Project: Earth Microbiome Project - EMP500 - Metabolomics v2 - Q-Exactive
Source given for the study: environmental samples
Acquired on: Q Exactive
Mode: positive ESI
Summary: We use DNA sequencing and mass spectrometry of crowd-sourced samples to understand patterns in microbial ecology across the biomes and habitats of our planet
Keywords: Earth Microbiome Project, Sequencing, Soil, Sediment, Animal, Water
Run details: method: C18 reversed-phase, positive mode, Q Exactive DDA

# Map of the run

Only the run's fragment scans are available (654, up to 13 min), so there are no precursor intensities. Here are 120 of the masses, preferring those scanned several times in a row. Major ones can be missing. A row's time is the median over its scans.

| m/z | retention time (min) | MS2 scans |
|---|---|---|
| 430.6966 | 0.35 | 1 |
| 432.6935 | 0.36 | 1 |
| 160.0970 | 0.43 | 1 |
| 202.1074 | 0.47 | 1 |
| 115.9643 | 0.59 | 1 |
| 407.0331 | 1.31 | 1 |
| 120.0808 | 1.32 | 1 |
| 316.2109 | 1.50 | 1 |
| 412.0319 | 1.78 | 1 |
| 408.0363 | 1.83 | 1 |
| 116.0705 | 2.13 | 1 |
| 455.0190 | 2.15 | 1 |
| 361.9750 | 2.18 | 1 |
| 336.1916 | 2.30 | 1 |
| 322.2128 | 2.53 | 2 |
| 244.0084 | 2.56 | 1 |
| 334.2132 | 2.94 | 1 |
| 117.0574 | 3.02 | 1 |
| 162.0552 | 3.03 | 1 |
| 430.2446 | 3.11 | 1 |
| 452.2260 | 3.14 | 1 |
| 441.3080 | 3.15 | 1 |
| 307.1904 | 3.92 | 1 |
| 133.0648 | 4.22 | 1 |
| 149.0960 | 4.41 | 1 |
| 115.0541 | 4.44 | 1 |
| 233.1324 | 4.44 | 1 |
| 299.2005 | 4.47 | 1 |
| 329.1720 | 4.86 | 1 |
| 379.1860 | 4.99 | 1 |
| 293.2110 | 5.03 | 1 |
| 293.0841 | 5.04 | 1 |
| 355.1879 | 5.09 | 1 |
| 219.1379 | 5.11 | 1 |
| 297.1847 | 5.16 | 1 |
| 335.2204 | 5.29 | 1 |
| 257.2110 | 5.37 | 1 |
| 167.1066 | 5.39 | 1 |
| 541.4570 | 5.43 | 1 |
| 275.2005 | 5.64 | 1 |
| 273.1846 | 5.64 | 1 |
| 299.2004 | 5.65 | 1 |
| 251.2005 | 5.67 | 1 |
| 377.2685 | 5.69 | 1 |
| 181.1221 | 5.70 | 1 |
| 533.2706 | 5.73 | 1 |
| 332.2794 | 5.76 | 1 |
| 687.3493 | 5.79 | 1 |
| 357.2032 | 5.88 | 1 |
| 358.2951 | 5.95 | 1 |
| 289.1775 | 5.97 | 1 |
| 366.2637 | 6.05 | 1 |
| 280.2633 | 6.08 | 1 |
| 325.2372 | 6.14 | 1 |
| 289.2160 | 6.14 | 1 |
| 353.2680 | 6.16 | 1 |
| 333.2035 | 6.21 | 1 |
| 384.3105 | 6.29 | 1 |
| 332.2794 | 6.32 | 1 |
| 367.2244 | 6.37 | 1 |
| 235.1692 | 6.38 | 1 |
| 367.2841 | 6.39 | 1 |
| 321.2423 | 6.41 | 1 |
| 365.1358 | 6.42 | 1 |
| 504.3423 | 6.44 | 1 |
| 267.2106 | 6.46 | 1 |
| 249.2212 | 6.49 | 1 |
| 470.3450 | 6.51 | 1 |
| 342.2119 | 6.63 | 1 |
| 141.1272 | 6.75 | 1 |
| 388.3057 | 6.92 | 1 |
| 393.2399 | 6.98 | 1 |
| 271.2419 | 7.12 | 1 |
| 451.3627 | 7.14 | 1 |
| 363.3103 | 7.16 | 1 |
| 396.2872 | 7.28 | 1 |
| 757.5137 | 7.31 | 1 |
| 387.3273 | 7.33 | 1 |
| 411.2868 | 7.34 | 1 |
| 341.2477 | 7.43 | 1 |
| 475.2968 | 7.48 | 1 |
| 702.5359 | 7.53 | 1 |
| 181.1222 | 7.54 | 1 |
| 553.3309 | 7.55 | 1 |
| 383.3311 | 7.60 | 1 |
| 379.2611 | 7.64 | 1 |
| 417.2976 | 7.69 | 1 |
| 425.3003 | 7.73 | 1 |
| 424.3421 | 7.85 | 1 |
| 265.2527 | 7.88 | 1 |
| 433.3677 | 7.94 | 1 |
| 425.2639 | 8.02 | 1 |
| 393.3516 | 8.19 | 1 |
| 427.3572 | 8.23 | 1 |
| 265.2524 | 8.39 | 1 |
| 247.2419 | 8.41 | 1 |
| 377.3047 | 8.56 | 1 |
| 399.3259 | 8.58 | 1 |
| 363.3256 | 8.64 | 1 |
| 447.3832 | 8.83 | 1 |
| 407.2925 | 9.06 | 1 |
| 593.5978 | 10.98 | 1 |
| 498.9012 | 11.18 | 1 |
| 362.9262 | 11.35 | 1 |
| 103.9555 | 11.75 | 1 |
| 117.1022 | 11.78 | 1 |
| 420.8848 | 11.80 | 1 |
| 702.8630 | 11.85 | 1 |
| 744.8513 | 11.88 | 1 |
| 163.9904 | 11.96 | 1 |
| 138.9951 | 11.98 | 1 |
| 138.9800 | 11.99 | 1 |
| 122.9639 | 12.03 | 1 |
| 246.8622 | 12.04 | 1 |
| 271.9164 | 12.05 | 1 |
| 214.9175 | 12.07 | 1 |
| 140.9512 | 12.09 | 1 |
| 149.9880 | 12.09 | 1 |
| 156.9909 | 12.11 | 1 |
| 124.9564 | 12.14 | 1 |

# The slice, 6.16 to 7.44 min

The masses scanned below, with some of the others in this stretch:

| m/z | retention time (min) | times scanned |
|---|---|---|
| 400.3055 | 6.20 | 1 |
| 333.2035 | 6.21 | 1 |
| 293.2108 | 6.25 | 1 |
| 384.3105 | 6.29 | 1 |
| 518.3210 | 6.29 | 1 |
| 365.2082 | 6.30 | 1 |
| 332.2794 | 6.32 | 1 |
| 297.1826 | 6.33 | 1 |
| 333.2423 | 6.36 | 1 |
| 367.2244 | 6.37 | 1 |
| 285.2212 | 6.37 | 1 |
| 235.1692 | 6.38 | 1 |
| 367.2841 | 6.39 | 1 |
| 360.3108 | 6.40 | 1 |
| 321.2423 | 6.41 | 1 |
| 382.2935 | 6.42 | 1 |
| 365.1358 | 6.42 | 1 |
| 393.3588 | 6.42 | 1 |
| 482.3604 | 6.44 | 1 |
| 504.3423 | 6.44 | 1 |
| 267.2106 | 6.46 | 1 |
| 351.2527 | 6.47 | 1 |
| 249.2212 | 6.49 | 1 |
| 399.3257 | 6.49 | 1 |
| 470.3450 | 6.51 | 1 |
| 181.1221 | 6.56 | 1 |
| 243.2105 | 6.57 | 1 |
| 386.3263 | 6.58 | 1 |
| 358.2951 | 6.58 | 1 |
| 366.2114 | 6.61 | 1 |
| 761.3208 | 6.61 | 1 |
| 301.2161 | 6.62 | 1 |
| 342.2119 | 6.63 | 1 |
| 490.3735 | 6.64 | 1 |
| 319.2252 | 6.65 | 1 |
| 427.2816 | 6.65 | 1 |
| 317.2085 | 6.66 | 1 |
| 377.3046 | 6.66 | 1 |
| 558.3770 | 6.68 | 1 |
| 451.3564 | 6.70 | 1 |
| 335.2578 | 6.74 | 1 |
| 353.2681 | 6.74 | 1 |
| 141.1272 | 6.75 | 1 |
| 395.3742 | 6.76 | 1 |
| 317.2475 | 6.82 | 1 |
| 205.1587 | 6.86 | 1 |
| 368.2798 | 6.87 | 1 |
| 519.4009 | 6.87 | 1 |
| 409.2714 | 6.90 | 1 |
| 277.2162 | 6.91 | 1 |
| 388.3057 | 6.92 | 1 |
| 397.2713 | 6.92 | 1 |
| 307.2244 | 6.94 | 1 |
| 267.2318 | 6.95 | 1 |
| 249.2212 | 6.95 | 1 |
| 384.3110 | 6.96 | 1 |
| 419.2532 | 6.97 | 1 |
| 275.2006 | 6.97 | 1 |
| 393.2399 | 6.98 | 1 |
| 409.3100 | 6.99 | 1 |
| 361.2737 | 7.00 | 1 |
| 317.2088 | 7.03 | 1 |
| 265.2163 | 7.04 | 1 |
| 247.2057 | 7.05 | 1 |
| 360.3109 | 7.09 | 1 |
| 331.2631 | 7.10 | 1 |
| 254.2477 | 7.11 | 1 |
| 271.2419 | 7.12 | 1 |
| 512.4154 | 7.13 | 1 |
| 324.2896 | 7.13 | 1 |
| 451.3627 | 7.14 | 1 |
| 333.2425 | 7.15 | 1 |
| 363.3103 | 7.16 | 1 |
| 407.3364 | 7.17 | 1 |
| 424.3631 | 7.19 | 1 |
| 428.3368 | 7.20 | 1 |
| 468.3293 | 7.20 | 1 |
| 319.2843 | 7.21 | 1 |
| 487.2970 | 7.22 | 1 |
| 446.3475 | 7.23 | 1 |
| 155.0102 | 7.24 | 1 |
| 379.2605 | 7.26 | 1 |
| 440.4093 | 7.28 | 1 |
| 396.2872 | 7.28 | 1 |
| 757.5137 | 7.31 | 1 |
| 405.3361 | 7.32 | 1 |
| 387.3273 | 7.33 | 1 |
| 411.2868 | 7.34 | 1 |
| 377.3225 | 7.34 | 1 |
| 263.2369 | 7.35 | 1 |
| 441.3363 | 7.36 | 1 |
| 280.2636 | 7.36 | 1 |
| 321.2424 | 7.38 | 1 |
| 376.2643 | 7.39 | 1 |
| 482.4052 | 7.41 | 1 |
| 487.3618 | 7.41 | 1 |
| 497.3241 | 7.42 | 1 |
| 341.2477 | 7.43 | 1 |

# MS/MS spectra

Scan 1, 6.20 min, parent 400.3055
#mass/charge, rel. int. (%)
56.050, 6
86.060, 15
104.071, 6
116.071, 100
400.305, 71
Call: Likely formula C22H41NO5 ([M+H]+, ion C22H42NO5+). (p = 0.73).
Chance of each structure for C22H41NO5 [M+H]+:
  2-(hexadecanoylamino)-5-methoxy-5-oxopentanoic acid, CCCCCCCCCCCCCCCC(=O)NC(CCC(=O)OC)C(=O)O, p=0.09
  not listed, p=0.91
Peak formulas, by exact mass:
  400.305 = C22H42NO5+ precursor
  116.071 = C5H10NO2+
  104.071 = C4H10NO2+
  86.060 = C4H8NO+
  56.050 = C3H6N+

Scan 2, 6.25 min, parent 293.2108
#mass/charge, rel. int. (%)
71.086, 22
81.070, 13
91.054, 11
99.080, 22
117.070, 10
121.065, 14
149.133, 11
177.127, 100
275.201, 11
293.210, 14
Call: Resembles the [M+H]+ spectrum of FA 18:3;O (m/z 295.2268); the precursor differs by -H2. So [M+H]+ of C18H28O3. Probably two fewer hydrogens (one more ring or double bond); the site is not known. Treat the relationship as a lead only.
Peak formulas, by exact mass:
  293.210 = C18H29O3+ precursor
  275.201 = C18H27O2+ (loss of H2O)
  177.127 = C12H17O+
  149.133 = C11H17+
  117.070 = C9H9+
  99.080 = C6H11O+
  91.054 = C7H7+
  81.070 = C6H9+
  71.086 = C5H11+

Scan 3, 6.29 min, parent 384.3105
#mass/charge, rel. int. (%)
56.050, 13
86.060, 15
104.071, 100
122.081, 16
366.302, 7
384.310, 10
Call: Ion formula C22H42NO4+; adduct and structure open. (p = 1.00).
Peak formulas, by exact mass:
  384.310 = C22H42NO4+ precursor
  122.081 = C4H12NO3+
  104.071 = C4H10NO2+
  86.060 = C4H8NO+
  56.050 = C3H6N+

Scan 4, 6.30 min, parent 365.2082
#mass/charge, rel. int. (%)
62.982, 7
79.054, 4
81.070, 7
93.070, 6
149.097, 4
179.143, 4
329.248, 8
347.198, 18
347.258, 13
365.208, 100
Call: Ion formula C22H30NaO3+; adduct and structure open. This ion alone may not settle the call. (p = 0.93).
Peak formulas, by exact mass:
  365.208 = C22H30NaO3+ precursor
  347.198 = C22H28NaO2+ (loss of H2O)
  179.143 = C12H19O+
  149.097 = C10H13O+
  93.070 = C7H9+
  81.070 = C6H9+
  79.054 = C6H7+

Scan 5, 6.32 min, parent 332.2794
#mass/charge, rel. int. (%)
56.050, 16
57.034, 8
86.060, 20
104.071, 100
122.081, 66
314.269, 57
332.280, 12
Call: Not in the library, but it fragments like Thr-C14:0 (CCCCCCCCCCCCCC(=O)NC(C(=O)O)C(C)O) offset by +2.0157 = +H2. Likely C18H37NO4, observed as [M+H]+. The formula is firmer than the structure.
Peak formulas, by exact mass:
  332.280 = C18H38NO4+ precursor
  314.269 = C18H36NO3+ (loss of H2O)
  122.081 = C4H12NO3+
  104.071 = C4H10NO2+
  86.060 = C4H8NO+
  56.050 = C3H6N+

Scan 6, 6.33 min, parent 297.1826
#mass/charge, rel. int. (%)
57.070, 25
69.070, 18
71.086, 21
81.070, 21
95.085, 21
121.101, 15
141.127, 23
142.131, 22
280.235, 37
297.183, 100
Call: Ion formula C18H26NaO2+; adduct and structure open. This ion alone may not settle the call. (p = 0.98).
Peak formulas, by exact mass:
  297.183 = C18H26NaO2+ precursor
  141.127 = C9H17O+
  121.101 = C9H13+
  95.085 = C7H11+
  81.070 = C6H9+
  71.086 = C5H11+
  69.070 = C5H9+
  57.070 = C4H9+

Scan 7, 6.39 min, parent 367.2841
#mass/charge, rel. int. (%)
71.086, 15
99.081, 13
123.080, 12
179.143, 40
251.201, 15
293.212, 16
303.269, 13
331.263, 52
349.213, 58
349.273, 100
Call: Likely formula C22H38O4 ([M+H]+, ion C22H39O4+). (p = 0.91).
Peak formulas, by exact mass:
  349.273 = C22H37O3+ (loss of H2O)
  331.263 = C22H35O2+ (loss of 2 H2O)
  303.269 = C21H35O+ (loss of CH2O2 + H2O)
  293.212 = C18H29O3+ (loss of C4H10O)
  251.201 = C16H27O2+
  179.143 = C12H19O+
  123.080 = C8H11O+
  99.081 = C6H11O+
  71.086 = C5H11+

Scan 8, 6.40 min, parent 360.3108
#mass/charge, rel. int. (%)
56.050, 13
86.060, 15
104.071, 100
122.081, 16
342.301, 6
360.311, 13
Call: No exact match. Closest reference: GABA-C16:0, CCCCCCCCCCCCCCCC(=O)NCCCC(=O)O ([M+H]+ 342.3003), shifted by +18.0106 (+H2O). Ion formula C20H42NO4+. Treat the relationship as a lead only.
Peak formulas, by exact mass:
  360.311 = C20H42NO4+ precursor
  122.081 = C4H12NO3+
  104.071 = C4H10NO2+
  86.060 = C4H8NO+

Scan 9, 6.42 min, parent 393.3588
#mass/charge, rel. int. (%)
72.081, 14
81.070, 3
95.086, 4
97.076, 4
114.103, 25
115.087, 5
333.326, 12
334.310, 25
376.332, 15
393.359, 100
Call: Likely formula C23H44N4O ([M+H]+, ion C23H45N4O+). (p = 0.90).
Peak formulas, by exact mass:
  393.359 = C23H45N4O+ precursor
  376.332 = C23H42N3O+ (loss of NH3)
  334.310 = C22H40NO+ (loss of CH5N3)
  333.326 = C22H41N2+ (loss of CH4N2O)
  115.087 = C5H11N2O+
  114.103 = C5H12N3+
  97.076 = C5H9N2+
  95.086 = C7H11+
  81.070 = C6H9+
  72.081 = C4H10N+

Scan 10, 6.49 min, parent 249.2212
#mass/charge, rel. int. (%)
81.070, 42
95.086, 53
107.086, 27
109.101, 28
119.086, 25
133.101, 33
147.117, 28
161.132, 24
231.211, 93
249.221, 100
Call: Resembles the [M+H-H2O]+ spectrum of FA 18:2 (m/z 263.2369); the precursor differs by -CH2. Ion formula C17H29O+.
Peak formulas, by exact mass:
  249.221 = C17H29O+ precursor
  231.211 = C17H27+ (loss of H2O)
  161.132 = C12H17+ (loss of C5H12O)
  147.117 = C11H15+
  133.101 = C10H13+
  119.086 = C9H11+
  109.101 = C8H13+
  107.086 = C8H11+
  95.086 = C7H11+
  81.070 = C6H9+

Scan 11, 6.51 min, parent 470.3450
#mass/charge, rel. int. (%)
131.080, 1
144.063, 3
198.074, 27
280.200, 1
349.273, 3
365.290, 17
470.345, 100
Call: Tentative formulas, best first: C24H49NNaO6+ 0.16. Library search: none.

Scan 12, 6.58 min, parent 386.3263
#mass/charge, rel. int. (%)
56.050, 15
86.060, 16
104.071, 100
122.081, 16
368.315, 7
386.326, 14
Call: Ion formula C22H44NO4+; adduct and structure open. (p = 1.00). Likely class: Fatty Acyls.
Peak formulas, by exact mass:
  386.326 = C22H44NO4+ precursor
  368.315 = C22H42NO3+ (loss of H2O)
  122.081 = C4H12NO3+
  104.071 = C4H10NO2+
  86.060 = C4H8NO+
  56.050 = C3H6N+

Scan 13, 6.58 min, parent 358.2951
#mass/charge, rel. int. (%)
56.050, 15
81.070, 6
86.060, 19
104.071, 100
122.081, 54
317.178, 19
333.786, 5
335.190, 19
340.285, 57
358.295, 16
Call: Ion formula C20H40NO4+; adduct and structure open. (p = 1.00).
Peak formulas, by exact mass:
  358.295 = C20H40NO4+ precursor
  340.285 = C20H38NO3+ (loss of H2O)
  122.081 = C4H12NO3+
  104.071 = C4H10NO2+
  86.060 = C4H8NO+
  81.070 = C6H9+
  56.050 = C3H6N+

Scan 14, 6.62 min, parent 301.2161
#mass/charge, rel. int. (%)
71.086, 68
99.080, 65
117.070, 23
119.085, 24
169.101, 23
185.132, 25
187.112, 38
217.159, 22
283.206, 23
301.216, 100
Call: Ion formula C20H29O2+; adduct and structure open. (p = 0.99).
Peak formulas, by exact mass:
  301.216 = C20H29O2+ precursor
  283.206 = C20H27O+ (loss of H2O)
  217.159 = C15H21O+ (loss of C5H8O)
  187.112 = C13H15O+
  185.132 = C14H17+
  169.101 = C13H13+
  119.085 = C9H11+
  117.070 = C9H9+
  99.080 = C6H11O+
  71.086 = C5H11+

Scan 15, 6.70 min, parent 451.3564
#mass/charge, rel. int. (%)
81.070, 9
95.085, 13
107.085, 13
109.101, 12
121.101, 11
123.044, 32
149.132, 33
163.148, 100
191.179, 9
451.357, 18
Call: Ion formula C31H47O2+; adduct and structure open. (p = 0.99).
Chance of each structure:
  CC(C)=CCCC(C)=CCCC(C)=CCCC(C)=CCCC(C)(O)CCc1cccc(O)c1O as [M+H-H2O]+, p=0.05
  coscinoquinol, (rel)-, CC(=CCc1cc(O)ccc1O)CCCC(C)=CCC1C(C)=CCC2C(C)(C)CCCC12C as [M+H]+, p=0.05
  CC(=CCc1cc(O)ccc1O)CCCC(C)C(O)CC1C(C)=CCC2C(C)(C)CCCC12C as [M+H-H2O]+, p=0.05
  CC(C)=CCCC(C)=CCCC(C)=CCCC(C)=CCCC1(C)CCc2cc(O)ccc2O1 as [M+H]+, p=0.04
  not listed, p=0.81
Peak formulas, by exact mass:
  451.357 = C31H47O2+ precursor
  191.179 = C14H23+
  163.148 = C12H19+
  149.132 = C11H17+
  123.044 = C7H7O2+
  121.101 = C9H13+
  109.101 = C8H13+
  107.085 = C8H11+
  95.085 = C7H11+
  81.070 = C6H9+

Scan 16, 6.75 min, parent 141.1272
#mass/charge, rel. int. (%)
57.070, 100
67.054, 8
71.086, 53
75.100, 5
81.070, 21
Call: Ion formula C9H17O+; adduct and structure open. (p = 1.00).
Peak formulas, by exact mass:
  81.070 = C6H9+ (loss of C3H8O)
  71.086 = C5H11+ (loss of C4H6O)
  67.054 = C5H7+ (loss of C4H10O)
  57.070 = C4H9+ (loss of C5H8O)

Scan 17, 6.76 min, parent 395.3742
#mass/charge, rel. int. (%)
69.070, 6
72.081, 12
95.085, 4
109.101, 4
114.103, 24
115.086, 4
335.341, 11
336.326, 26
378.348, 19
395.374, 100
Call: Likely formula C23H46N4O ([M+H]+, ion C23H47N4O+). (p = 0.96).
Peak formulas, by exact mass:
  395.374 = C23H47N4O+ precursor
  378.348 = C23H44N3O+ (loss of NH3)
  336.326 = C22H42NO+ (loss of CH5N3)
  335.341 = C22H43N2+ (loss of CH4N2O)
  115.086 = C5H11N2O+
  114.103 = C5H12N3+
  109.101 = C8H13+
  95.085 = C7H11+
  72.081 = C4H10N+
  69.070 = C5H9+

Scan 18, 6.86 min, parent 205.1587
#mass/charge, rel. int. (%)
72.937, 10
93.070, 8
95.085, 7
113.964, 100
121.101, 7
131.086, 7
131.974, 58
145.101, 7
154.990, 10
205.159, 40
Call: Ion formula C14H21O+; adduct and structure open. Much of the strong signal is not assigned to this ion.

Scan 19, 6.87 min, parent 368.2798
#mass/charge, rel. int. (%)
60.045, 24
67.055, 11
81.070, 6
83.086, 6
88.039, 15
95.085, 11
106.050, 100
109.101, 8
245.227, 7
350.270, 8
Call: Ion formula C21H38NO4+; adduct and structure open. (p = 1.00).
Peak formulas, by exact mass:
  245.227 = C18H29+
  109.101 = C8H13+
  106.050 = C3H8NO3+
  95.085 = C7H11+
  88.039 = C3H6NO2+
  83.086 = C6H11+
  81.070 = C6H9+
  67.055 = C5H7+
  60.045 = C2H6NO+

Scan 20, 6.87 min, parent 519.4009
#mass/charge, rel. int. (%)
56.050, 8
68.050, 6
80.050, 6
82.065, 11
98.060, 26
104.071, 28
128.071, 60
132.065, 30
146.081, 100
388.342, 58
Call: Best ion formula, uncertain: C27H55N2O7+. This ion alone may not settle the call. (p = 0.69).
Peak formulas, by exact mass:
  388.342 = C22H46NO4+
  146.081 = C6H12NO3+
  132.065 = C5H10NO3+
  128.071 = C6H10NO2+
  104.071 = C4H10NO2+
  98.060 = C5H8NO+
  82.065 = C5H8N+
  80.050 = C5H6N+
  68.050 = C4H6N+
  56.050 = C3H6N+

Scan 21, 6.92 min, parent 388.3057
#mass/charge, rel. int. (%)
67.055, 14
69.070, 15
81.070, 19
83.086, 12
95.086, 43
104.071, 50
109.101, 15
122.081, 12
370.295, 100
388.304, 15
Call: Ion formula C21H42NO5+; adduct and structure open. (p = 1.00).
Peak formulas, by exact mass:
  388.304 = C21H42NO5+ precursor
  370.295 = C21H40NO4+ (loss of H2O)
  122.081 = C4H12NO3+
  109.101 = C8H13+
  104.071 = C4H10NO2+
  95.086 = C7H11+
  83.086 = C6H11+
  81.070 = C6H9+
  69.070 = C5H9+
  67.055 = C5H7+

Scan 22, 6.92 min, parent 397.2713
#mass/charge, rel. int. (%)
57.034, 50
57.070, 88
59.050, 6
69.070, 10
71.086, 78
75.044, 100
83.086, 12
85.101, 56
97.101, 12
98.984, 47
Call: Tentatively the lipid LPA O-16:0 (C19H41O6P, [M+H]+). (p = 0.53).
Peak formulas, by exact mass:
  98.984 = H4O4P+
  97.101 = C7H13+
  85.101 = C6H13+
  83.086 = C6H11+
  75.044 = C3H7O2+
  71.086 = C5H11+
  69.070 = C5H9+
  59.050 = C3H7O+
  57.070 = C4H9+
  57.034 = C3H5O+

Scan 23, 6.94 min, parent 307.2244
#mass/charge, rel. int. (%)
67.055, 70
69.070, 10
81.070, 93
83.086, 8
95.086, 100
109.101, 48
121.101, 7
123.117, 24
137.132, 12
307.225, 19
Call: Ion formula C17H32NaO3+; adduct and structure open. This ion alone may not settle the call. (p = 0.94).
Peak formulas, by exact mass:
  307.225 = C17H32NaO3+ precursor
  137.132 = C10H17+
  123.117 = C9H15+
  121.101 = C9H13+
  109.101 = C8H13+
  95.086 = C7H11+
  83.086 = C6H11+
  81.070 = C6H9+
  69.070 = C5H9+
  67.055 = C5H7+

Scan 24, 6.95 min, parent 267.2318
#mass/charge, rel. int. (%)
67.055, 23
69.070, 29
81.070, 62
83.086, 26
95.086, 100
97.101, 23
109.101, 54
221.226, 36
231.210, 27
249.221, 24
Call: Ion formula C17H31O2+; adduct and structure open. (p = 0.98).
Peak formulas, by exact mass:
  249.221 = C17H29O+ (loss of H2O)
  231.210 = C17H27+ (loss of 2 H2O)
  221.226 = C16H29+ (loss of CH2O2)
  109.101 = C8H13+
  97.101 = C7H13+
  95.086 = C7H11+
  83.086 = C6H11+
  81.070 = C6H9+
  69.070 = C5H9+
  67.055 = C5H7+

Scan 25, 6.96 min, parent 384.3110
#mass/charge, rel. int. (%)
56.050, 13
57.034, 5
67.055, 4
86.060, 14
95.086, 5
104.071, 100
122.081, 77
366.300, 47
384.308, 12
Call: Ion formula C22H42NO4+; adduct and structure open. (p = 1.00). Likely class: Fatty Acyls.
Peak formulas, by exact mass:
  384.308 = C22H42NO4+ precursor
  366.300 = C22H40NO3+ (loss of H2O)
  122.081 = C4H12NO3+
  104.071 = C4H10NO2+
  95.086 = C7H11+
  86.060 = C4H8NO+
  67.055 = C5H7+
  57.034 = C3H5O+
  56.050 = C3H6N+

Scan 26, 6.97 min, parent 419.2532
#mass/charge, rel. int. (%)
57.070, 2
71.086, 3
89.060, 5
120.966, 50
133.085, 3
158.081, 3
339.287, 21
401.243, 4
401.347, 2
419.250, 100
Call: Elutes with scan 22, and together they fit one molecule, C19H41O6P, as [M+H]+ there and [M+Na]+ here. Without that clue: Mass differences fit HPO3 to 339.287. By mass alone: 158.081 C7H12NO3+, 89.060 C4H9O2+, 71.086 C5H11+. Formula: undetermined. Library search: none.

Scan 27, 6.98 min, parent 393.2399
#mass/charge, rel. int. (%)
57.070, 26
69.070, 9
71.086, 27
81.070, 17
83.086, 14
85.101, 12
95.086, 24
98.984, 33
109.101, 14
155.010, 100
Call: Ion formula C19H38O6P+; adduct and structure open. (p = 1.00). Likely class: Glycerophospholipids.
Peak formulas, by exact mass:
  155.010 = C3H8O5P+
  109.101 = C8H13+
  98.984 = H4O4P+
  95.086 = C7H11+
  85.101 = C6H13+
  83.086 = C6H11+
  81.070 = C6H9+
  71.086 = C5H11+
  69.070 = C5H9+
  57.070 = C4H9+

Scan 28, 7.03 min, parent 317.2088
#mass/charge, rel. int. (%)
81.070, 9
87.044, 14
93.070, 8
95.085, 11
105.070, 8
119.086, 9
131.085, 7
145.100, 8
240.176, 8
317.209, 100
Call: Ion formula C18H30NaO3+; adduct and structure open. This ion alone may not settle the call. (p = 0.98).
Peak formulas, by exact mass:
  317.209 = C18H30NaO3+ precursor
  145.100 = C11H13+
  131.085 = C10H11+
  119.086 = C9H11+
  105.070 = C8H9+
  95.085 = C7H11+
  93.070 = C7H9+
  87.044 = C4H7O2+
  81.070 = C6H9+

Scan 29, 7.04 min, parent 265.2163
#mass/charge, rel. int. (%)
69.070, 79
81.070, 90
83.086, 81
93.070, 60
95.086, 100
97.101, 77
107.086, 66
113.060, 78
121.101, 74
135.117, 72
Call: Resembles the [M+H-H2O]+ spectrum of FA 16:1 (m/z 237.2213); the precursor differs by +CO. Ion formula C17H29O2+. The formula is firmer than the structure.
Peak formulas, by exact mass:
  135.117 = C10H15+
  121.101 = C9H13+
  113.060 = C6H9O2+
  107.086 = C8H11+
  97.101 = C7H13+
  95.086 = C7H11+
  93.070 = C7H9+
  83.086 = C6H11+
  81.070 = C6H9+
  69.070 = C5H9+

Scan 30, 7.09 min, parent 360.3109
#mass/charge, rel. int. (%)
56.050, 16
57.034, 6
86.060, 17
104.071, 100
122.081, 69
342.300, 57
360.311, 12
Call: Level 3: related to the [M+H]+ ion of Thr-C16:0, CCCCCCCCCCCCCCCC(=O)NC(C(=O)O)C(C)O, with +H2 (+2.0157 Da). So [M+H]+ of C20H41NO4. Probably two more hydrogens (a reduced form); the site is not known. The formula is firmer than the structure.
Peak formulas, by exact mass:
  360.311 = C20H42NO4+ precursor
  342.300 = C20H40NO3+ (loss of H2O)
  122.081 = C4H12NO3+
  104.071 = C4H10NO2+
  86.060 = C4H8NO+
  56.050 = C3H6N+

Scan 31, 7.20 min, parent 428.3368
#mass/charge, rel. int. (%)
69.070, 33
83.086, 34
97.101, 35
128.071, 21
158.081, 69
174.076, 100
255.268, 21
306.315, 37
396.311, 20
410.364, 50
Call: Best ion formula, uncertain: C24H46NO5+. (p = 0.82).
Peak formulas, by exact mass:
  396.311 = C23H42NO4+ (loss of CH4O)
  306.315 = C21H40N+
  255.268 = C17H35O+
  174.076 = C7H12NO4+
  158.081 = C7H12NO3+
  128.071 = C6H10NO2+
  97.101 = C7H13+
  83.086 = C6H11+
  69.070 = C5H9+

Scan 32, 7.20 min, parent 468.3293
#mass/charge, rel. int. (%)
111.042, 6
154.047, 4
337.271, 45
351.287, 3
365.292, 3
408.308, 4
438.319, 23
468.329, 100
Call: Best ion formula, uncertain: C24H47NNaO6+. (p = 0.87).
Peak formulas, by exact mass:
  468.329 = C24H47NNaO6+ precursor
  438.319 = C23H45NNaO5+ (loss of CH2O)
  408.308 = C22H43NNaO4+ (loss of C2H4O2)
  351.287 = C20H40NaO3+
  337.271 = C19H38NaO3+
  154.047 = C5H9NNaO3+
  111.042 = C4H8NaO2+

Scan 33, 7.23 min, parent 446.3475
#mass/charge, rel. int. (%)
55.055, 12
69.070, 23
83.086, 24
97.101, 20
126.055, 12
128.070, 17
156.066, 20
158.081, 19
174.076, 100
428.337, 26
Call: Best ion formula, uncertain: C24H48NO6+. This ion alone may not settle the call. (p = 0.82).
Peak formulas, by exact mass:
  428.337 = C24H46NO5+ (loss of H2O)
  174.076 = C7H12NO4+
  158.081 = C7H12NO3+
  156.066 = C7H10NO3+
  128.070 = C6H10NO2+
  126.055 = C6H8NO2+
  97.101 = C7H13+
  83.086 = C6H11+
  69.070 = C5H9+
  55.055 = C4H7+

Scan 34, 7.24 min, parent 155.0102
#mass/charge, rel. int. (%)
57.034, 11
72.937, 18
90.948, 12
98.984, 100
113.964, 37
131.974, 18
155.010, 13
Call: Ion formula C3H8O5P+; adduct and structure open. (p = 0.93).
Peak formulas, by exact mass:
  155.010 = C3H8O5P+ precursor
  98.984 = H4O4P+ (loss of C3H4O)
  57.034 = C3H5O+ (loss of H3PO4)

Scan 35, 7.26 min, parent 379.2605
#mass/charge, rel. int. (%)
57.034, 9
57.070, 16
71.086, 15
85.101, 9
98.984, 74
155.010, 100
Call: Likely formula C19H39O5P ([M+H]+, ion C19H40O5P+). (p = 0.98).
Peak formulas, by exact mass:
  155.010 = C3H8O5P+
  98.984 = H4O4P+
  85.101 = C6H13+
  71.086 = C5H11+
  57.070 = C4H9+
  57.034 = C3H5O+

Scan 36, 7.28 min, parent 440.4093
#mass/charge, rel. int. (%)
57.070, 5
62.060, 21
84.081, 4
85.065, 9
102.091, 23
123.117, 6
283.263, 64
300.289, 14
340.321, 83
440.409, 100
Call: Likely formula C27H53NO3 ([M+H]+, ion C27H54NO3+). (p = 0.98).
Chance of each structure for C27H53NO3 [M+H]+:
  CCCCCCCCCCCCCCCC(=O)OCCN1C(C)(C)CC(O)CC1(C)C (in silico), p=0.20
  not listed, p=0.80
Peak formulas, by exact mass:
  440.409 = C27H54NO3+ precursor
  340.321 = C21H42NO2+
  300.289 = C18H38NO2+
  283.263 = C18H35O2+
  123.117 = C9H15+
  102.091 = C5H12NO+
  85.065 = C5H9O+
  84.081 = C5H10N+
  62.060 = C2H8NO+
  57.070 = C4H9+

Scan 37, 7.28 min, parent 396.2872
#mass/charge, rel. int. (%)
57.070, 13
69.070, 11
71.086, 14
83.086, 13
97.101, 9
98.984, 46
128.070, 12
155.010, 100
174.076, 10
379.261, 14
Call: Appears at about the same time as scan 35, and together they fit one molecule, C19H39O5P, as [M+H]+ there and [M+NH4]+ here. The ion is then C19H43NO5P+.
Chance of each structure for C19H39O5P [M+NH4]+:
  CCCCCCCCCCCCCCCCOCC1COP(=O)(O)O1, p=0.17
  not listed, p=0.83
Peak formulas, by exact mass:
  379.261 = C19H40O5P+ (loss of NH3)
  155.010 = C3H8O5P+
  98.984 = H4O4P+
  97.101 = C7H13+
  83.086 = C6H11+
  71.086 = C5H11+
  69.070 = C5H9+
  57.070 = C4H9+

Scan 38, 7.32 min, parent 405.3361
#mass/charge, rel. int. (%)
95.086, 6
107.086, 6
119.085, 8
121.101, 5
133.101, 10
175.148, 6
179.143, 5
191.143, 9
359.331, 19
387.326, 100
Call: Ion formula C26H45O3+; adduct and structure open. (p = 0.99).
Peak formulas, by exact mass:
  387.326 = C26H43O2+ (loss of H2O)
  359.331 = C25H43O+ (loss of CH2O2)
  191.143 = C13H19O+
  179.143 = C12H19O+
  175.148 = C13H19+
  133.101 = C10H13+
  121.101 = C9H13+
  119.085 = C9H11+
  107.086 = C8H11+
  95.086 = C7H11+

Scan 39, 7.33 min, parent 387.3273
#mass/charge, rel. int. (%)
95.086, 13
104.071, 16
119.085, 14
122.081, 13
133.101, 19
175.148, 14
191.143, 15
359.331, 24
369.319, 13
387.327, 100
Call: Best ion formula, uncertain: C26H43O2+. (p = 0.53).
Peak formulas, by exact mass:
  387.327 = C26H43O2+ precursor
  359.331 = C25H43O+ (loss of CO)
  191.143 = C13H19O+
  175.148 = C13H19+
  133.101 = C10H13+
  119.085 = C9H11+
  95.086 = C7H11+

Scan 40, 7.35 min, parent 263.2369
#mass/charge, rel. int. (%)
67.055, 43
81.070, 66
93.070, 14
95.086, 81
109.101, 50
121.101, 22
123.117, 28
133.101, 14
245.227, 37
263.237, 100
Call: Ion formula C18H31O+; adduct and structure open. (p = 1.00).
Peak formulas, by exact mass:
  263.237 = C18H31O+ precursor
  245.227 = C18H29+ (loss of H2O)
  133.101 = C10H13+
  123.117 = C9H15+
  121.101 = C9H13+
  109.101 = C8H13+
  95.086 = C7H11+
  93.070 = C7H9+
  81.070 = C6H9+
  67.055 = C5H7+

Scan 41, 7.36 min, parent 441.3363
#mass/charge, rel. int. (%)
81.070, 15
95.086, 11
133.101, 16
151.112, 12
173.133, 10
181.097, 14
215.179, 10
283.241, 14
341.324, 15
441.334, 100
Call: Ion formula C29H45O3+; adduct and structure open. (p = 0.97). Likely class: Steroids and steroid derivatives.
Chance of each structure for C29H44O3 [M+H]+:
  Elocalcitol, C=C1C(=CC=C2CCCC3(C)C(C(C)CC=CC(O)(CC)CC)=CCC23)CC(O)CC1O, p=0.15
  CCC1=C(C)C(=O)OC(C(C)C2CCC3C4CC=C5CC(O)CCC5(C)C4CCC23C)C1, p=0.10
  C=C1C(=CC=C2CCCC3(C)C(C(C)CCCC=CC(C)(C)O)=CCC23)CC(O)CC1O, p=0.03
  not listed, p=0.72
Peak formulas, by exact mass:
  441.334 = C29H45O3+ precursor
  215.179 = C16H23+
  173.133 = C13H17+
  151.112 = C10H15O+
  133.101 = C10H13+
  95.086 = C7H11+
  81.070 = C6H9+

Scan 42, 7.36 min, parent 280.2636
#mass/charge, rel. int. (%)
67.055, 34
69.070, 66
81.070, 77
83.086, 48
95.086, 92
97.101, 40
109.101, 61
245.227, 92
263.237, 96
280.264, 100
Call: Tentatively the lipid FA 18:2 amide (C18H33NO, [M+H]+). (p = 0.66).
Peak formulas, by exact mass:
  280.264 = C18H34NO+ precursor
  263.237 = C18H31O+ (loss of NH3)
  245.227 = C18H29+ (loss of H2O + NH3)
  109.101 = C8H13+
  97.101 = C7H13+
  95.086 = C7H11+
  83.086 = C6H11+
  81.070 = C6H9+
  69.070 = C5H9+
  67.055 = C5H7+

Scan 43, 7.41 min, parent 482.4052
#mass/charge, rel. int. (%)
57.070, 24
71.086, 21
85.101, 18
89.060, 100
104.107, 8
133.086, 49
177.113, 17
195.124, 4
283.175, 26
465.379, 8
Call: Likely formula C25H52O7 ([M+NH4]+, ion C25H56NO7+). (p = 0.99).
Peak formulas, by exact mass:
  465.379 = C25H53O7+ (loss of NH3)
  283.175 = C12H27O7+
  85.101 = C6H13+
  71.086 = C5H11+
  57.070 = C4H9+

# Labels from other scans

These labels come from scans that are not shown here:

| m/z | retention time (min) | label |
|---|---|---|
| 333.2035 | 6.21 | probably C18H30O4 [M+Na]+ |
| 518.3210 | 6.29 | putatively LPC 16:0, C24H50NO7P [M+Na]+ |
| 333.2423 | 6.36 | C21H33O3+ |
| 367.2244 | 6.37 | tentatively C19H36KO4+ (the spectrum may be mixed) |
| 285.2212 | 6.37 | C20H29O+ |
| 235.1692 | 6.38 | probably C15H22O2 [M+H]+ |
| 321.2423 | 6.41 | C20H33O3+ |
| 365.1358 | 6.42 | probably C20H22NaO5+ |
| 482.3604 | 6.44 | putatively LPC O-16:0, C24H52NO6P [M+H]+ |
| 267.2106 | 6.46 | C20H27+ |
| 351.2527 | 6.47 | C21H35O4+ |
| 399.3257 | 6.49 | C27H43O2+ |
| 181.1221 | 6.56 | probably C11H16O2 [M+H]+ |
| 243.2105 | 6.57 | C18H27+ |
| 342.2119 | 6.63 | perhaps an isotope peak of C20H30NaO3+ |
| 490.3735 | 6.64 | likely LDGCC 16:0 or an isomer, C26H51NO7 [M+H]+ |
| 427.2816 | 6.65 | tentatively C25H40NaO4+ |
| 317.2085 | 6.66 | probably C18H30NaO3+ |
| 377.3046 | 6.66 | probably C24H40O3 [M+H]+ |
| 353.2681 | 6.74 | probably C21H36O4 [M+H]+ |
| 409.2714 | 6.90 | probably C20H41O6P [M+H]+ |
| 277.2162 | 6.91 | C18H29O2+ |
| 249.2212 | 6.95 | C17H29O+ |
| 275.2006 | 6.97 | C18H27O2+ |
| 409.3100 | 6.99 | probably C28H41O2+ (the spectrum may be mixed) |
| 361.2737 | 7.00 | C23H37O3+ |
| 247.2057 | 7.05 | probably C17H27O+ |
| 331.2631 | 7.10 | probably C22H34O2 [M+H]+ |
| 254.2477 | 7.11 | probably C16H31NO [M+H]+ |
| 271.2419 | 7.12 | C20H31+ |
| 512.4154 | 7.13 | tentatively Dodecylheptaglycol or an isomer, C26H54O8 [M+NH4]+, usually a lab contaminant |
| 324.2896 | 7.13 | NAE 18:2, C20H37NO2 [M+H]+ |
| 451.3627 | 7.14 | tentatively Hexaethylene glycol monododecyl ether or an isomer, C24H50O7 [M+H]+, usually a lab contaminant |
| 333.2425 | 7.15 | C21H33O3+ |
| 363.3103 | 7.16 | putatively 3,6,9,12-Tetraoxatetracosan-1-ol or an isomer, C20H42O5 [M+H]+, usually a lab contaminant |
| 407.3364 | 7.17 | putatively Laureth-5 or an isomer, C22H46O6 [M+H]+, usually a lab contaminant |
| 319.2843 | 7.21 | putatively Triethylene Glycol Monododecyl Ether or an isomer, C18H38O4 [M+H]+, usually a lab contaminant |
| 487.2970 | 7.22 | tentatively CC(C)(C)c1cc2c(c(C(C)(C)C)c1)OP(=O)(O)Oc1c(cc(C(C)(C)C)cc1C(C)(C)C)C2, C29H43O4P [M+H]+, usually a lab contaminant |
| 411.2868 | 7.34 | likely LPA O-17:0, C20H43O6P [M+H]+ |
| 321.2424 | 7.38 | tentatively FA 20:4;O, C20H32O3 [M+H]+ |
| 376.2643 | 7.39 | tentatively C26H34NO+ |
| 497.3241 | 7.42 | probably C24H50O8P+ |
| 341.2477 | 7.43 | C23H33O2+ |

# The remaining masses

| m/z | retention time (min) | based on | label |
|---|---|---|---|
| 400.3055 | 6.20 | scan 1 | probably C22H41NO5 [M+H]+ |
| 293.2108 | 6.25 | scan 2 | probably C18H28O3 [M+H]+ |
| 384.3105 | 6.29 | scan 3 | C22H42NO4+ |
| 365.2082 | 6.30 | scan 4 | probably C22H30NaO3+ |
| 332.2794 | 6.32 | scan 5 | probably C18H37NO4 [M+H]+ |
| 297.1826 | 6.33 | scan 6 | probably C18H26NaO2+ |
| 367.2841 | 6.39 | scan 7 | probably C22H38O4 [M+H]+ |
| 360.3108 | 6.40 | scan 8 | C20H42NO4+ |
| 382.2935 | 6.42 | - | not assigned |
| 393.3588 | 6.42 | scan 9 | probably C23H44N4O [M+H]+ |
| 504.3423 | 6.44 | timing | probably [M+Na]+ of the molecule that gives 482.3604 (putatively LPC O-16:0) |
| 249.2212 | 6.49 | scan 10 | C17H29O+ |
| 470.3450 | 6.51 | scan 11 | not assigned |
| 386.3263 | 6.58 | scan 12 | C22H44NO4+ |
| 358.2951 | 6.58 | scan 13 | C20H40NO4+ |
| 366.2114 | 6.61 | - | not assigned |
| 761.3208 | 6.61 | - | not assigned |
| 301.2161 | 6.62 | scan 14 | C20H29O2+ |
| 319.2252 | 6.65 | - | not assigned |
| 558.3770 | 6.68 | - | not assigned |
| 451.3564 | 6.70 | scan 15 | C31H47O2+ |
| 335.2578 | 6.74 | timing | probably [M+H-H2O]+ of the molecule that gives 353.2681 (C21H36O4) |
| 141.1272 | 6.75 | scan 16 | C9H17O+ |
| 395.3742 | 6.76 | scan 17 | probably C23H46N4O [M+H]+ |
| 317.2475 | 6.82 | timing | probably [M+H-2H2O]+ of the molecule that gives 353.2681 (C21H36O4) |
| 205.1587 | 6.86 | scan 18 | probably C14H21O+ (the spectrum may be mixed) |
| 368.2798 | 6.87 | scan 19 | C21H38NO4+ |
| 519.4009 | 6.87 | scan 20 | tentatively C27H55N2O7+ |
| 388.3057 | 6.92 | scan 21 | C21H42NO5+ |
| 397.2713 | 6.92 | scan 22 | tentatively LPA O-16:0, C19H41O6P [M+H]+ |
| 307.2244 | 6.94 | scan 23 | probably C17H32NaO3+ |
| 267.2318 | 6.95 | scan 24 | C17H31O2+ |
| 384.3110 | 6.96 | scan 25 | C22H42NO4+ |
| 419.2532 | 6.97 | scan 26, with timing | probably [M+Na]+ of the molecule that gives 397.2713 (tentatively LPA O-16:0) |
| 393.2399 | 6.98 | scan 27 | C19H38O6P+ |
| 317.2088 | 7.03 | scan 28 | probably C18H30NaO3+ |
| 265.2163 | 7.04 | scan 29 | C17H29O2+ |
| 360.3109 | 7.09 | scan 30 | probably C20H41NO4 [M+H]+ |
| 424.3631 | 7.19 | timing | probably [M+NH4]+ of the molecule that gives 407.3364 (putatively Laureth-5 or an isomer), usually a lab contaminant |
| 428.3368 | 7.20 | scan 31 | tentatively C24H46NO5+ |
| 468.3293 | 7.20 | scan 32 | tentatively C24H47NNaO6+ |
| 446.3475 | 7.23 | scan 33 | tentatively C24H48NO6+ |
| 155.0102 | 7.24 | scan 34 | C3H8O5P+ |
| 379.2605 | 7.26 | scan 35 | probably C19H39O5P [M+H]+ |
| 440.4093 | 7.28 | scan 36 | probably C27H53NO3 [M+H]+ |
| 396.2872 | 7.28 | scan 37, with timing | probably [M+NH4]+ of the molecule that gives 379.2605 (C19H39O5P) |
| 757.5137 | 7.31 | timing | probably [2M+H]+ of the molecule that gives 379.2605 (C19H39O5P) |
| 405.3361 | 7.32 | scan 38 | C26H45O3+ |
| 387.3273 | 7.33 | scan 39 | tentatively C26H43O2+ |
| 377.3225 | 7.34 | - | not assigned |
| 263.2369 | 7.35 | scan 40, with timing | probably [M+H-NH3]+ of the molecule that gives 280.2636 (tentatively FA 18:2 amide) |
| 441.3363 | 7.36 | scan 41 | C29H45O3+ |
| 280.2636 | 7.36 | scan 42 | tentatively FA 18:2 amide, C18H33NO [M+H]+ |
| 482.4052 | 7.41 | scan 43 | probably C25H52O7 [M+NH4]+ |
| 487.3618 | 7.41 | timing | probably [M+Na]+ of the molecule that gives 482.4052 (C25H52O7) |

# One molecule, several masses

- At 6.44 min, 2 masses probably come from one molecule, putatively LPC O-16:0 (C24H52NO6P): 482.3604 [M+H]+ and 504.3423 [M+Na]+.
- At 6.74 min, 3 masses probably come from one molecule, C21H36O4: 353.2681 [M+H]+, 335.2578 [M+H-H2O]+ and 317.2475 [M+H-2H2O]+.
- At 6.92 min, 2 masses probably come from one molecule, tentatively LPA O-16:0 (C19H41O6P): 397.2713 [M+H]+ and 419.2532 [M+Na]+.
- At 7.17 min, 2 masses probably come from one molecule, putatively Laureth-5 or an isomer (C22H46O6), usually a lab contaminant: 407.3364 [M+H]+ and 424.3631 [M+NH4]+.
- At 7.26 min, 3 masses probably come from one molecule, C19H39O5P: 379.2605 [M+H]+, 396.2872 [M+NH4]+ and 757.5137 [2M+H]+.
- At 7.36 min, 2 masses probably come from one molecule, tentatively FA 18:2 amide (C18H33NO): 280.2636 [M+H]+ and 263.2369 [M+H-NH3]+.
- At 7.41 min, 2 masses probably come from one molecule, C25H52O7: 482.4052 [M+NH4]+ and 487.3618 [M+Na]+.